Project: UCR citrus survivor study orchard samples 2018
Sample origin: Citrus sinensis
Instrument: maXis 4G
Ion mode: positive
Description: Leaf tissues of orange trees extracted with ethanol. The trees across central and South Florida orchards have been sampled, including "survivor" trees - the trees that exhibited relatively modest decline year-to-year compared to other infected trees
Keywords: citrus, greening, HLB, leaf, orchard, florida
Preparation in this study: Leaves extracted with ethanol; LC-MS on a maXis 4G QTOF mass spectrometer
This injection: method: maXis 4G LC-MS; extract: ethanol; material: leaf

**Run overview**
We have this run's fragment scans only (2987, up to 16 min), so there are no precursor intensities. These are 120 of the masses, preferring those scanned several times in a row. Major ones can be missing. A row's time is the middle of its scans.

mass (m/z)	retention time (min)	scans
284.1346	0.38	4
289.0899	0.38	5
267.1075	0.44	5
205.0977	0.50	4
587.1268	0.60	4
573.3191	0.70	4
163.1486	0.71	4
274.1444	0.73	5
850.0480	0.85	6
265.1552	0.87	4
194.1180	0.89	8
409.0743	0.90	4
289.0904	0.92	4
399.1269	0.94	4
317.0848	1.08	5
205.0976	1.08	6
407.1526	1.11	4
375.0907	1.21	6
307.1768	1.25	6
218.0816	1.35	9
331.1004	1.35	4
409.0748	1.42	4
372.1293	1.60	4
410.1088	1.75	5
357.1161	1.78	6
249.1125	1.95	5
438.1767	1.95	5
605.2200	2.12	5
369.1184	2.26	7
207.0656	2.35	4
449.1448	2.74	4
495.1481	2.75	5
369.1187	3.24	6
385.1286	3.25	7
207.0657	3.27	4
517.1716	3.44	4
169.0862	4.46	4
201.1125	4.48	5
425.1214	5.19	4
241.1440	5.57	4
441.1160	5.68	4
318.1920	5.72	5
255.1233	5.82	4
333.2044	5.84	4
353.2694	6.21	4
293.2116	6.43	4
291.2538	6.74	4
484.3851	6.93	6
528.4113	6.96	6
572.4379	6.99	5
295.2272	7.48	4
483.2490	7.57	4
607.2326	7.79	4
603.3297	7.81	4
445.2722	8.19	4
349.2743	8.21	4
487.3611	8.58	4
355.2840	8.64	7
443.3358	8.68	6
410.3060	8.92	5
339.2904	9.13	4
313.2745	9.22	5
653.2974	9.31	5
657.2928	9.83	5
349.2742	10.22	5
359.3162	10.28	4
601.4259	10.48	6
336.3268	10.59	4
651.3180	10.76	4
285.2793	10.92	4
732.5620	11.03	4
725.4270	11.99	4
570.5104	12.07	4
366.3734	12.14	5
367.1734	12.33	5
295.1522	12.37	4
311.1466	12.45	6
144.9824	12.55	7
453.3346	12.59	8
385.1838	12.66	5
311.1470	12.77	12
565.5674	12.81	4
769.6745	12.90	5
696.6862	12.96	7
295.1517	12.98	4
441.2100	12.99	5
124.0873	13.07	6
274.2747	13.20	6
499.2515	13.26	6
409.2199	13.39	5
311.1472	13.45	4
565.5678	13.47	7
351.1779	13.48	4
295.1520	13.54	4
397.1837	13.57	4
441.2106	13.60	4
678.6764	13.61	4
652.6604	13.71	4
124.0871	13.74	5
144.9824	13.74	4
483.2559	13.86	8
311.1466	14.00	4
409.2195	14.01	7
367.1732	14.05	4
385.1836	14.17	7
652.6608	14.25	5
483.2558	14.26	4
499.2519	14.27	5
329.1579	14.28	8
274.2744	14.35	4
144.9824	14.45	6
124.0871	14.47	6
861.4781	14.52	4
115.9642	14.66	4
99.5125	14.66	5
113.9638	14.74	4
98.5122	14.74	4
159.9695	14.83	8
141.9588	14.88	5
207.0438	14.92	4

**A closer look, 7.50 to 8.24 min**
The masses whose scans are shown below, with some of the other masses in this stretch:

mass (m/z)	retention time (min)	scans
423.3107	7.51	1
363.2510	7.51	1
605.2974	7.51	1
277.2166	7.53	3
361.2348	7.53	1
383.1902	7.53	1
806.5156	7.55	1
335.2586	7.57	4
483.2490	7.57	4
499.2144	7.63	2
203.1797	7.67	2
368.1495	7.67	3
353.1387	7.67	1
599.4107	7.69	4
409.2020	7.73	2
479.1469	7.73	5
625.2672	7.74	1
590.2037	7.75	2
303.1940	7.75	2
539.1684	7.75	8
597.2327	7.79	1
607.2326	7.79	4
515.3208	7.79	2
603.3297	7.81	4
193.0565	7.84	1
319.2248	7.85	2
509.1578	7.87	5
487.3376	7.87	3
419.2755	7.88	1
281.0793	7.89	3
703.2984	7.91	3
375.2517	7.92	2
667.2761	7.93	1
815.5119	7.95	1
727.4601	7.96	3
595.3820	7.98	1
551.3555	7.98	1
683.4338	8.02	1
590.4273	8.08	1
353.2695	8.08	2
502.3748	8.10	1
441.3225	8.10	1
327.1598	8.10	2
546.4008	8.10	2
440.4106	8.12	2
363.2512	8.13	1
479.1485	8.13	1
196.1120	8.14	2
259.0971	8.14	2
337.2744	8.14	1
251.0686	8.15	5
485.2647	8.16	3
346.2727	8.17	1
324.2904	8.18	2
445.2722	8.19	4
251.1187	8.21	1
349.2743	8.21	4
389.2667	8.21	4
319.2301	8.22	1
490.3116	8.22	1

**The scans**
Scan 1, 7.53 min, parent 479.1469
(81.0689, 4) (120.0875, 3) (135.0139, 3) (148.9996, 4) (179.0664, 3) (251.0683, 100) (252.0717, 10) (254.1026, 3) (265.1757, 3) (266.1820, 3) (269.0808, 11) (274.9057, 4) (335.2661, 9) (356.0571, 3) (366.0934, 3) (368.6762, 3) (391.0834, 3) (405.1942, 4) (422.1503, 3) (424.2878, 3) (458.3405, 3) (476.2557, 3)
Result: Best ion formula, uncertain: C28H24NaO6+.
Peaks:
251.0683 C14H12NaO3+
269.0808 C16H13O4+

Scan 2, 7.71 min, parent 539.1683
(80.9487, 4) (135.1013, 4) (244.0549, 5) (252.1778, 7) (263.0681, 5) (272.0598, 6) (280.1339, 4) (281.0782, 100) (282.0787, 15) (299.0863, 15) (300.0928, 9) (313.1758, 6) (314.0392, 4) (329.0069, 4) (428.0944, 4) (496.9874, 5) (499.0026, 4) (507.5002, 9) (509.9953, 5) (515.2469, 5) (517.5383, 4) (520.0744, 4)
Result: Ion formula C30H28NaO8+; adduct and structure open.
Peaks:
135.1013 C6H15O3+
263.0681 C15H12NaO3+
281.0782 C15H14NaO4+

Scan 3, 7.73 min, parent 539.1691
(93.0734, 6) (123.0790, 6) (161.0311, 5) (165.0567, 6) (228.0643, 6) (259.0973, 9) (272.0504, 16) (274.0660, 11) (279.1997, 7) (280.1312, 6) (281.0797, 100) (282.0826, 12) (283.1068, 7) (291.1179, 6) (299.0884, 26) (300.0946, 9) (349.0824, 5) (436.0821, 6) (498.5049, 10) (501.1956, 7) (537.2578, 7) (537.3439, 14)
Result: Ion formula C30H28NaO8+; adduct and structure open.
Peaks:
123.0790 C6H12NaO+
259.0973 C15H15O4+
281.0797 C15H14NaO4+
291.1179 C23H15+
299.0884 C15H16NaO5+

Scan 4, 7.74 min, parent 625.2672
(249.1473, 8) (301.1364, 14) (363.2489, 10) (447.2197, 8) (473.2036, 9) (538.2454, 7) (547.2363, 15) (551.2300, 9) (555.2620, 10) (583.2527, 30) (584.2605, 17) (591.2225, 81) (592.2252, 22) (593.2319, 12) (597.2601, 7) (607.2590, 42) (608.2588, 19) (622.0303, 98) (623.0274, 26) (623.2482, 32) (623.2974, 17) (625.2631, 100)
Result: Best ion formula, uncertain: C35H37N4O7+.

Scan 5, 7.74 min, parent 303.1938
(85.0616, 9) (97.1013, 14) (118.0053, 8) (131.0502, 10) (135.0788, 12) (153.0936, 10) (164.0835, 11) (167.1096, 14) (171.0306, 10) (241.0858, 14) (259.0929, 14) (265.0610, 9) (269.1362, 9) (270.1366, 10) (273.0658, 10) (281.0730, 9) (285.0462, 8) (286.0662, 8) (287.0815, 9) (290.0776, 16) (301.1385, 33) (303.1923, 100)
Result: Best ion formula, uncertain: C17H28NaO3+. A better scan would help confirm this.

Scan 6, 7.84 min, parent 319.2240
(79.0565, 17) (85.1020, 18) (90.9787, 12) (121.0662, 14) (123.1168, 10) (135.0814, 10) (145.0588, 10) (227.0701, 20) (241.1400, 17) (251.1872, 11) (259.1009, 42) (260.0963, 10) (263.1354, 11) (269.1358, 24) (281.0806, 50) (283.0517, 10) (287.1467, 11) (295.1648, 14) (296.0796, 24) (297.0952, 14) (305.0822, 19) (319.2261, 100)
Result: Ion formula C18H32NaO3+; adduct and structure open. This ion alone may not settle the call. Much of the strong signal is not assigned to this ion.

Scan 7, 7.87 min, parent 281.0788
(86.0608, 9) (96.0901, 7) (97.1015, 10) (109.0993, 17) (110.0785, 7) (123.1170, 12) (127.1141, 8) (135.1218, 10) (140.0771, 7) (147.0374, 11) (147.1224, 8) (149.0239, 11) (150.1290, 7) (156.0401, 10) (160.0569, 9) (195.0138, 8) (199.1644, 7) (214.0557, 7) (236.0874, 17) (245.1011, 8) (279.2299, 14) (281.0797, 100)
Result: Best ion formula, uncertain: C15H14NaO4+.

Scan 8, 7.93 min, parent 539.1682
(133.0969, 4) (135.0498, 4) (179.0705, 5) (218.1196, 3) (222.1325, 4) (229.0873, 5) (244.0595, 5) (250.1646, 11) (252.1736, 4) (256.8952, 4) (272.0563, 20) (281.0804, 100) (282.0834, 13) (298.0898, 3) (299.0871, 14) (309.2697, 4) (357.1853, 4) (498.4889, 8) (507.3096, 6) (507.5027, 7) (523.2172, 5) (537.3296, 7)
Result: Ion formula C30H28NaO8+; adduct and structure open.
Peaks:
179.0705 C10H11O3+
281.0804 C17H13O4+
357.1853 C25H25O2+

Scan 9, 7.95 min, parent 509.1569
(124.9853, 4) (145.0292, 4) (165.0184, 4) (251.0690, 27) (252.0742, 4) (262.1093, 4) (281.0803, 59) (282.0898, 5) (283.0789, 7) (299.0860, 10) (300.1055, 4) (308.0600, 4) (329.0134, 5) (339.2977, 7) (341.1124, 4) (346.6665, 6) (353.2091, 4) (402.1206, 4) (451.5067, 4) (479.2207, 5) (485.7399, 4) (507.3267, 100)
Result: Best ion formula, uncertain: C29H26NaO7+.

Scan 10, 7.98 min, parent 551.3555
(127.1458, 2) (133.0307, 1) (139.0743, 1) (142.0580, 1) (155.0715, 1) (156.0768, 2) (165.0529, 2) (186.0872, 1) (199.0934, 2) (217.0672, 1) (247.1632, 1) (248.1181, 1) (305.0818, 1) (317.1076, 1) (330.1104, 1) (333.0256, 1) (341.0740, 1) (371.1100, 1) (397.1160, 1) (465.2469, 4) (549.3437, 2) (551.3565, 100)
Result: Low-mass fragments fit 156.0768 C6H10N3O2+. No formula scored well. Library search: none.

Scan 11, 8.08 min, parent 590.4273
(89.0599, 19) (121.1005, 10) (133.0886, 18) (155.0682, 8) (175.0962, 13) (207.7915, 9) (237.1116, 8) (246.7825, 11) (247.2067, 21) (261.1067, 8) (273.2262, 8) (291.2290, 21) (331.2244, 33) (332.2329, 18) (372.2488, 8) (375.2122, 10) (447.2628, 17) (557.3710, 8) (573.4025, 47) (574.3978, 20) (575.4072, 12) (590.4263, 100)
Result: Best ion formula, uncertain: C31H60NO9+.

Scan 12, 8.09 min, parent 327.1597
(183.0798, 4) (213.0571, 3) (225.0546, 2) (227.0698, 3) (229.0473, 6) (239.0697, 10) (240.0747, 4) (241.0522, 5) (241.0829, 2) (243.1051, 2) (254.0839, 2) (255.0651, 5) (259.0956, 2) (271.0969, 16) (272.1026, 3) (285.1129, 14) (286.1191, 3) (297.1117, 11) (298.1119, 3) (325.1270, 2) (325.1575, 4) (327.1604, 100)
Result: C20H23O4+; most likely C20H22O4 as [M+H]+. No structure assigned.
Peaks:
183.0798 C13H11O+
225.0546 C14H9O3+
227.0698 C14H11O3+
239.0697 C15H11O3+
255.0651 C15H11O4+
271.0969 C16H15O4+
285.1129 C17H17O4+
297.1117 C18H17O4+
Structure candidates for C20H22O4 [M+H]+, most likely first:
Dentatin, C=CC(C)(C)c1c2c(c(OC)c3ccc(=O)oc13)C=CC(C)(C)O2, p=0.29
C=CC(C)(C)c1c(OC)c2c(c3ccc(=O)oc13)OC(C)(C)C=C2, p=0.17
not listed, p=0.54

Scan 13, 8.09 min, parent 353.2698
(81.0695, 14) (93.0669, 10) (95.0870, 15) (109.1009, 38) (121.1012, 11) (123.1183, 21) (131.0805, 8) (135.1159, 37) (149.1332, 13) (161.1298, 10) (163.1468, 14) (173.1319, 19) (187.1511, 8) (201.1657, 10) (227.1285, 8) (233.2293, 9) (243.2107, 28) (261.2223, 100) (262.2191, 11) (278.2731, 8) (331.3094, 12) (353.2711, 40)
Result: Ion formula C21H37O4+; adduct and structure open.
Peaks:
81.0695 C6H9+
109.1009 C8H13+
121.1012 C9H13+
149.1332 C11H17+
173.1319 C13H17+
227.1285 C12H19O4+
243.2107 C18H27+
261.2223 C18H29O+
353.2711 C21H37O4+ precursor

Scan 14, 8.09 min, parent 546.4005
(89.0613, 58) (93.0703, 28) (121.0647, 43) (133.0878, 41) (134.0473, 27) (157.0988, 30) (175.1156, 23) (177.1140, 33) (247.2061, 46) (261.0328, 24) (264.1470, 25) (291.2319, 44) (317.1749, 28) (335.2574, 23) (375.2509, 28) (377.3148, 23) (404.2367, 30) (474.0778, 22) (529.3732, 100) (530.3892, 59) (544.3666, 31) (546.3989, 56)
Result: Best ion formula, uncertain: C29H56NO8+.

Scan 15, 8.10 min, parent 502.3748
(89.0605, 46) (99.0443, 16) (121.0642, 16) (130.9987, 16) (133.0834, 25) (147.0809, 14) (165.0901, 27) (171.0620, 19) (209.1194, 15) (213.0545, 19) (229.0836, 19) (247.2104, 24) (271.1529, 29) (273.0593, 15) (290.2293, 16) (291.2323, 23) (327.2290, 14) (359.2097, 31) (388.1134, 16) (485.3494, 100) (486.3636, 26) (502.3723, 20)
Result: C27H52NO7+; most likely C27H48O7 as [M+NH4]+. No structure assigned.

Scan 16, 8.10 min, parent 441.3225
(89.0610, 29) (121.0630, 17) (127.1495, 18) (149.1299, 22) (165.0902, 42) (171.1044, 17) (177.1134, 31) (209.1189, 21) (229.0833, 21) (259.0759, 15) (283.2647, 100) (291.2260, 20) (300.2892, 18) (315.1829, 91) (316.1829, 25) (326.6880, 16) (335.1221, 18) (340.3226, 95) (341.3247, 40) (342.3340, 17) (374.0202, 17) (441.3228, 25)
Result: Best ion formula, uncertain: C25H45O6+. A better scan would help confirm this.

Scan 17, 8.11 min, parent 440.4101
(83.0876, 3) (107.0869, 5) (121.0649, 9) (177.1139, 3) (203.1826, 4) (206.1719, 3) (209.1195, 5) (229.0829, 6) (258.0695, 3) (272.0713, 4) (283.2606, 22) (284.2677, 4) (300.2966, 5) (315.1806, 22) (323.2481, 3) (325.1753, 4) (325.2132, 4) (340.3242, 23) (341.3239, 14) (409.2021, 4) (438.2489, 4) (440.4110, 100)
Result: Best ion formula, uncertain: C27H54NO3+. This spectrum alone may not be enough to confirm it.

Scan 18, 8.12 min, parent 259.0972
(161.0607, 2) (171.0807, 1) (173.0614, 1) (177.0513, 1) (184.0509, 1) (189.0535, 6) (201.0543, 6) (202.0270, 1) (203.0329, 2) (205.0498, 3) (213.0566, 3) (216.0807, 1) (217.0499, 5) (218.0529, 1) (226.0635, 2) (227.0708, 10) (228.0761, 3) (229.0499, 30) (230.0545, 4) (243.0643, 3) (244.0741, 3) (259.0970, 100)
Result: C15H15O4+; most likely C15H14O4 as [M+H]+. No structure assigned. Class: Coumarins and derivatives.
Peaks:
161.0607 C10H9O2+
171.0807 C12H11O+
201.0543 C12H9O3+
205.0498 C11H9O4+
217.0499 C12H9O4+
227.0708 C14H11O3+
229.0499 C13H9O4+
259.0970 C15H15O4+ precursor
Structure candidates for C15H14O4 [M+H]+, most likely first:
Xanthoxyletin, COc1c2c(cc3oc(=O)ccc13)OC(C)(C)C=C2, p=0.24
5-Methoxyseselin, COc1cc2c(c3oc(=O)ccc13)C=CC(C)(C)O2, p=0.07
not listed, p=0.69

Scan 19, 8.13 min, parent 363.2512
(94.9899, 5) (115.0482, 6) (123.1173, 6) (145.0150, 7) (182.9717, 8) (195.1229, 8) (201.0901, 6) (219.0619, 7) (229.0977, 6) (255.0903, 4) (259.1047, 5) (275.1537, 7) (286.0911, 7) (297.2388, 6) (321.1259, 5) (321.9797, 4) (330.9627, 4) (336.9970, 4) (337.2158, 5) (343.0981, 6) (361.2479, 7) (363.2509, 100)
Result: Best ion formula, uncertain: C20H36NaO4+. This ion alone may not settle the call.

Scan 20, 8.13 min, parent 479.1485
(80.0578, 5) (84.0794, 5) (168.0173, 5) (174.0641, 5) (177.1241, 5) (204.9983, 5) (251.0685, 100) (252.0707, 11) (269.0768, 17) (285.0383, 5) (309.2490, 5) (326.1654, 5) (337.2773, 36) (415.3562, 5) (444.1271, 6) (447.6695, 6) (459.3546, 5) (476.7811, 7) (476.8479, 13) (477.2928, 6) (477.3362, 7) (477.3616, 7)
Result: Best ion formula, uncertain: C28H24NaO6+. A better scan would help confirm this.
Peaks:
251.0685 C14H12NaO3+

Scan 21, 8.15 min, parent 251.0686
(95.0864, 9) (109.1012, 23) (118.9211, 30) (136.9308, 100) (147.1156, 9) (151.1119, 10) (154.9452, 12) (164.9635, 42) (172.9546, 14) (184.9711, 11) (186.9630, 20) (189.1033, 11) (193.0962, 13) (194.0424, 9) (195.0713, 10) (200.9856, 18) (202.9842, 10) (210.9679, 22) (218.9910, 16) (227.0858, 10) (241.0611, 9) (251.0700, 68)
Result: Low-mass fragments fit 109.1012 C8H13+. No formula scored well. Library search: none.

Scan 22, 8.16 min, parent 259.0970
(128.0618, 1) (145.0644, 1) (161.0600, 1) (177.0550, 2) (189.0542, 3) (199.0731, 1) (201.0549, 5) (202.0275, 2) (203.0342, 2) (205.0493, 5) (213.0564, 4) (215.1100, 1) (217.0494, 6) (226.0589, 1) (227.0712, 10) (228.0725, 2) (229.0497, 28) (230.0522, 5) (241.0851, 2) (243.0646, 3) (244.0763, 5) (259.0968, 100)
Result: C15H15O4+; most likely C15H14O4 as [M+H]+. No structure assigned.
Peaks:
145.0644 C10H9O+
161.0600 C10H9O2+
177.0550 C10H9O3+
189.0542 C11H9O3+
201.0549 C12H9O3+
203.0342 C11H7O4+
205.0493 C11H9O4+
217.0494 C12H9O4+
227.0712 C14H11O3+
229.0497 C13H9O4+
243.0646 C14H11O4+
259.0968 C15H15O4+ precursor
Structure candidates for C15H14O4 [M+H]+, most likely first:
Xanthoxyletin, COc1c2c(cc3oc(=O)ccc13)OC(C)(C)C=C2, p=0.24
5-Methoxyseselin, COc1cc2c(c3oc(=O)ccc13)C=CC(C)(C)O2, p=0.07
not listed, p=0.69

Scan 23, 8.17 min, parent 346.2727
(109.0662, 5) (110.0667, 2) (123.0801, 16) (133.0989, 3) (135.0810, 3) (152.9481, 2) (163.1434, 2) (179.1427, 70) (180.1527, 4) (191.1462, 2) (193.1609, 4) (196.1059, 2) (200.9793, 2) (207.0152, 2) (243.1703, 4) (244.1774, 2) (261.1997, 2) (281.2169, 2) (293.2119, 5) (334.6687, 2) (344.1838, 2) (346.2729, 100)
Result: Best ion formula, uncertain: C20H37NNaO2+. This ion alone may not settle the call.
Peaks:
123.0801 C8H11O+
135.0810 C9H11O+
179.1427 C12H19O+
346.2729 C20H37NNaO2+ precursor

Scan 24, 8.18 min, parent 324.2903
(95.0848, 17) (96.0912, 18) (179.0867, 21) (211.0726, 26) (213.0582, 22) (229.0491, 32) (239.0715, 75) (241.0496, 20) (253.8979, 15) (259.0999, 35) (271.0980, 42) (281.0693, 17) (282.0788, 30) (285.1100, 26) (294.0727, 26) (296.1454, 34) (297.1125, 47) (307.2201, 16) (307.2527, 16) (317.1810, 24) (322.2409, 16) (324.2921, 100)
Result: Best ion formula, uncertain: C20H38NO2+.

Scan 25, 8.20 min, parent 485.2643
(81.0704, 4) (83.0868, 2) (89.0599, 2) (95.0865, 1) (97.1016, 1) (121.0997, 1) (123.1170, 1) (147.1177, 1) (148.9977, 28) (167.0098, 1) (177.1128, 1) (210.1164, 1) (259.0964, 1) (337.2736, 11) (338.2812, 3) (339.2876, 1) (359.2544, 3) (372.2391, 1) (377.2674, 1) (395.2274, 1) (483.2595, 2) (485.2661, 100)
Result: [M+Na]+ of C23H43O7P; a weak lead is CCCCCC=CCC=CCCCCCCCC(=O)OCC(O)COP(=O)(O)OCC or something close to it.
Peaks:
81.0704 C6H9+
89.0599 C4H9O2+
148.9977 C2H7NaO4P+
337.2736 C21H37O3+
Structure candidates for C23H43O7P [M+Na]+, most likely first:
CCCCCC=CCC=CCCCCCCCC(=O)OCC(O)COP(=O)(O)OCC, p=0.35
CCCCCC=CCC=CCCCCCCCC(=O)OCC(O)COP(=O)(OC)OC (in silico), p=0.07
not listed, p=0.58

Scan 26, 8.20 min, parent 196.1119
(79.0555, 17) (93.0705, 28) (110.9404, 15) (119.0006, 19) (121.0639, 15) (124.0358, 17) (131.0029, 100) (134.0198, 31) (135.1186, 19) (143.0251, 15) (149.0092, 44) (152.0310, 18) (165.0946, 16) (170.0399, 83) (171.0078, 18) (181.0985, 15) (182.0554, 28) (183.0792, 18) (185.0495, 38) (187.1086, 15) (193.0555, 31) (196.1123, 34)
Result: No formula scored well. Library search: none.

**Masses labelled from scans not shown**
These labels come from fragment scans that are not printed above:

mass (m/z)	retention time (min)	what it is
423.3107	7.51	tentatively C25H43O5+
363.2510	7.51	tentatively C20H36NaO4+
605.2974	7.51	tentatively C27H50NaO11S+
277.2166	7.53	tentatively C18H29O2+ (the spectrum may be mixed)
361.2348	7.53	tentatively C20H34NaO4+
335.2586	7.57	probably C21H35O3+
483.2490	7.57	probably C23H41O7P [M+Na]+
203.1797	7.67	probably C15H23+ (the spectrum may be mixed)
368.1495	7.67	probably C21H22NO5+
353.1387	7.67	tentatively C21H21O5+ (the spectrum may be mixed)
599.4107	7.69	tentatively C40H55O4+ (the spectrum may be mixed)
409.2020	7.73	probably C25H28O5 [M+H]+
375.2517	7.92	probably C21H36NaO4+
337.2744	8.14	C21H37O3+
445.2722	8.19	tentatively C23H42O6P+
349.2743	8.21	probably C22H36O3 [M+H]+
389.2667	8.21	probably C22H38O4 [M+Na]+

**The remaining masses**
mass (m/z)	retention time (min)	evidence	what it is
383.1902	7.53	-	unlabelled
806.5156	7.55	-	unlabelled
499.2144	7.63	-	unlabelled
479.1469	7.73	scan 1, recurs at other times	tentatively C28H24NaO6+ (perhaps background, or a peak's tail)
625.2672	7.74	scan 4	tentatively C35H37N4O7+
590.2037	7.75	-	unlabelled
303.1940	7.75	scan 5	tentatively C17H28NaO3+
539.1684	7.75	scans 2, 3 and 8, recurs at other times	C30H28NaO8+ (perhaps background, or a peak's tail)
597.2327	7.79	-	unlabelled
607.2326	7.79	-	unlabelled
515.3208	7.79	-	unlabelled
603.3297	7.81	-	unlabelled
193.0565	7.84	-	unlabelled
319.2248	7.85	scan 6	probably C18H32NaO3+ (the spectrum may be mixed)
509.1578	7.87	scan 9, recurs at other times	tentatively C29H26NaO7+ (perhaps background, or a peak's tail)
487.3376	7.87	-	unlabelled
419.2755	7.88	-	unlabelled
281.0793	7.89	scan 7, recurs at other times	tentatively C15H14NaO4+ (perhaps background, or a peak's tail)
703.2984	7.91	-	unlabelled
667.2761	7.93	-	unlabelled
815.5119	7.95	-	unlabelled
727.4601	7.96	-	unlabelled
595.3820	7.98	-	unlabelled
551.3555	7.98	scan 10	unlabelled
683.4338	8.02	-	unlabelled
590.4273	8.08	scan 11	tentatively C31H60NO9+
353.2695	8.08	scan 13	C21H37O4+
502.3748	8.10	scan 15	probably C27H48O7 [M+NH4]+
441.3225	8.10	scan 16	tentatively C25H45O6+
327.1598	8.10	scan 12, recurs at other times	probably C20H22O4 [M+H]+ (perhaps background, or a peak's tail)
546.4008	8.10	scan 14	tentatively C29H56NO8+
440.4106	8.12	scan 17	tentatively C27H54NO3+
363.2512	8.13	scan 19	tentatively C20H36NaO4+
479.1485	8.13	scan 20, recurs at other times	tentatively C28H24NaO6+ (perhaps background, or a peak's tail)
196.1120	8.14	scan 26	unlabelled
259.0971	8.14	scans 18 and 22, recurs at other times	probably C15H14O4 [M+H]+ (perhaps background, or a peak's tail)
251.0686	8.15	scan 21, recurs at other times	unlabelled (perhaps background, or a peak's tail)
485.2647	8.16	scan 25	tentatively CCCCCC=CCC=CCCCCCCCC(=O)OCC(O)COP(=O)(O)OCC or an isomer, C23H43O7P [M+Na]+
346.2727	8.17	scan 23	tentatively C20H37NNaO2+
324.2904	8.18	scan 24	tentatively C20H38NO2+
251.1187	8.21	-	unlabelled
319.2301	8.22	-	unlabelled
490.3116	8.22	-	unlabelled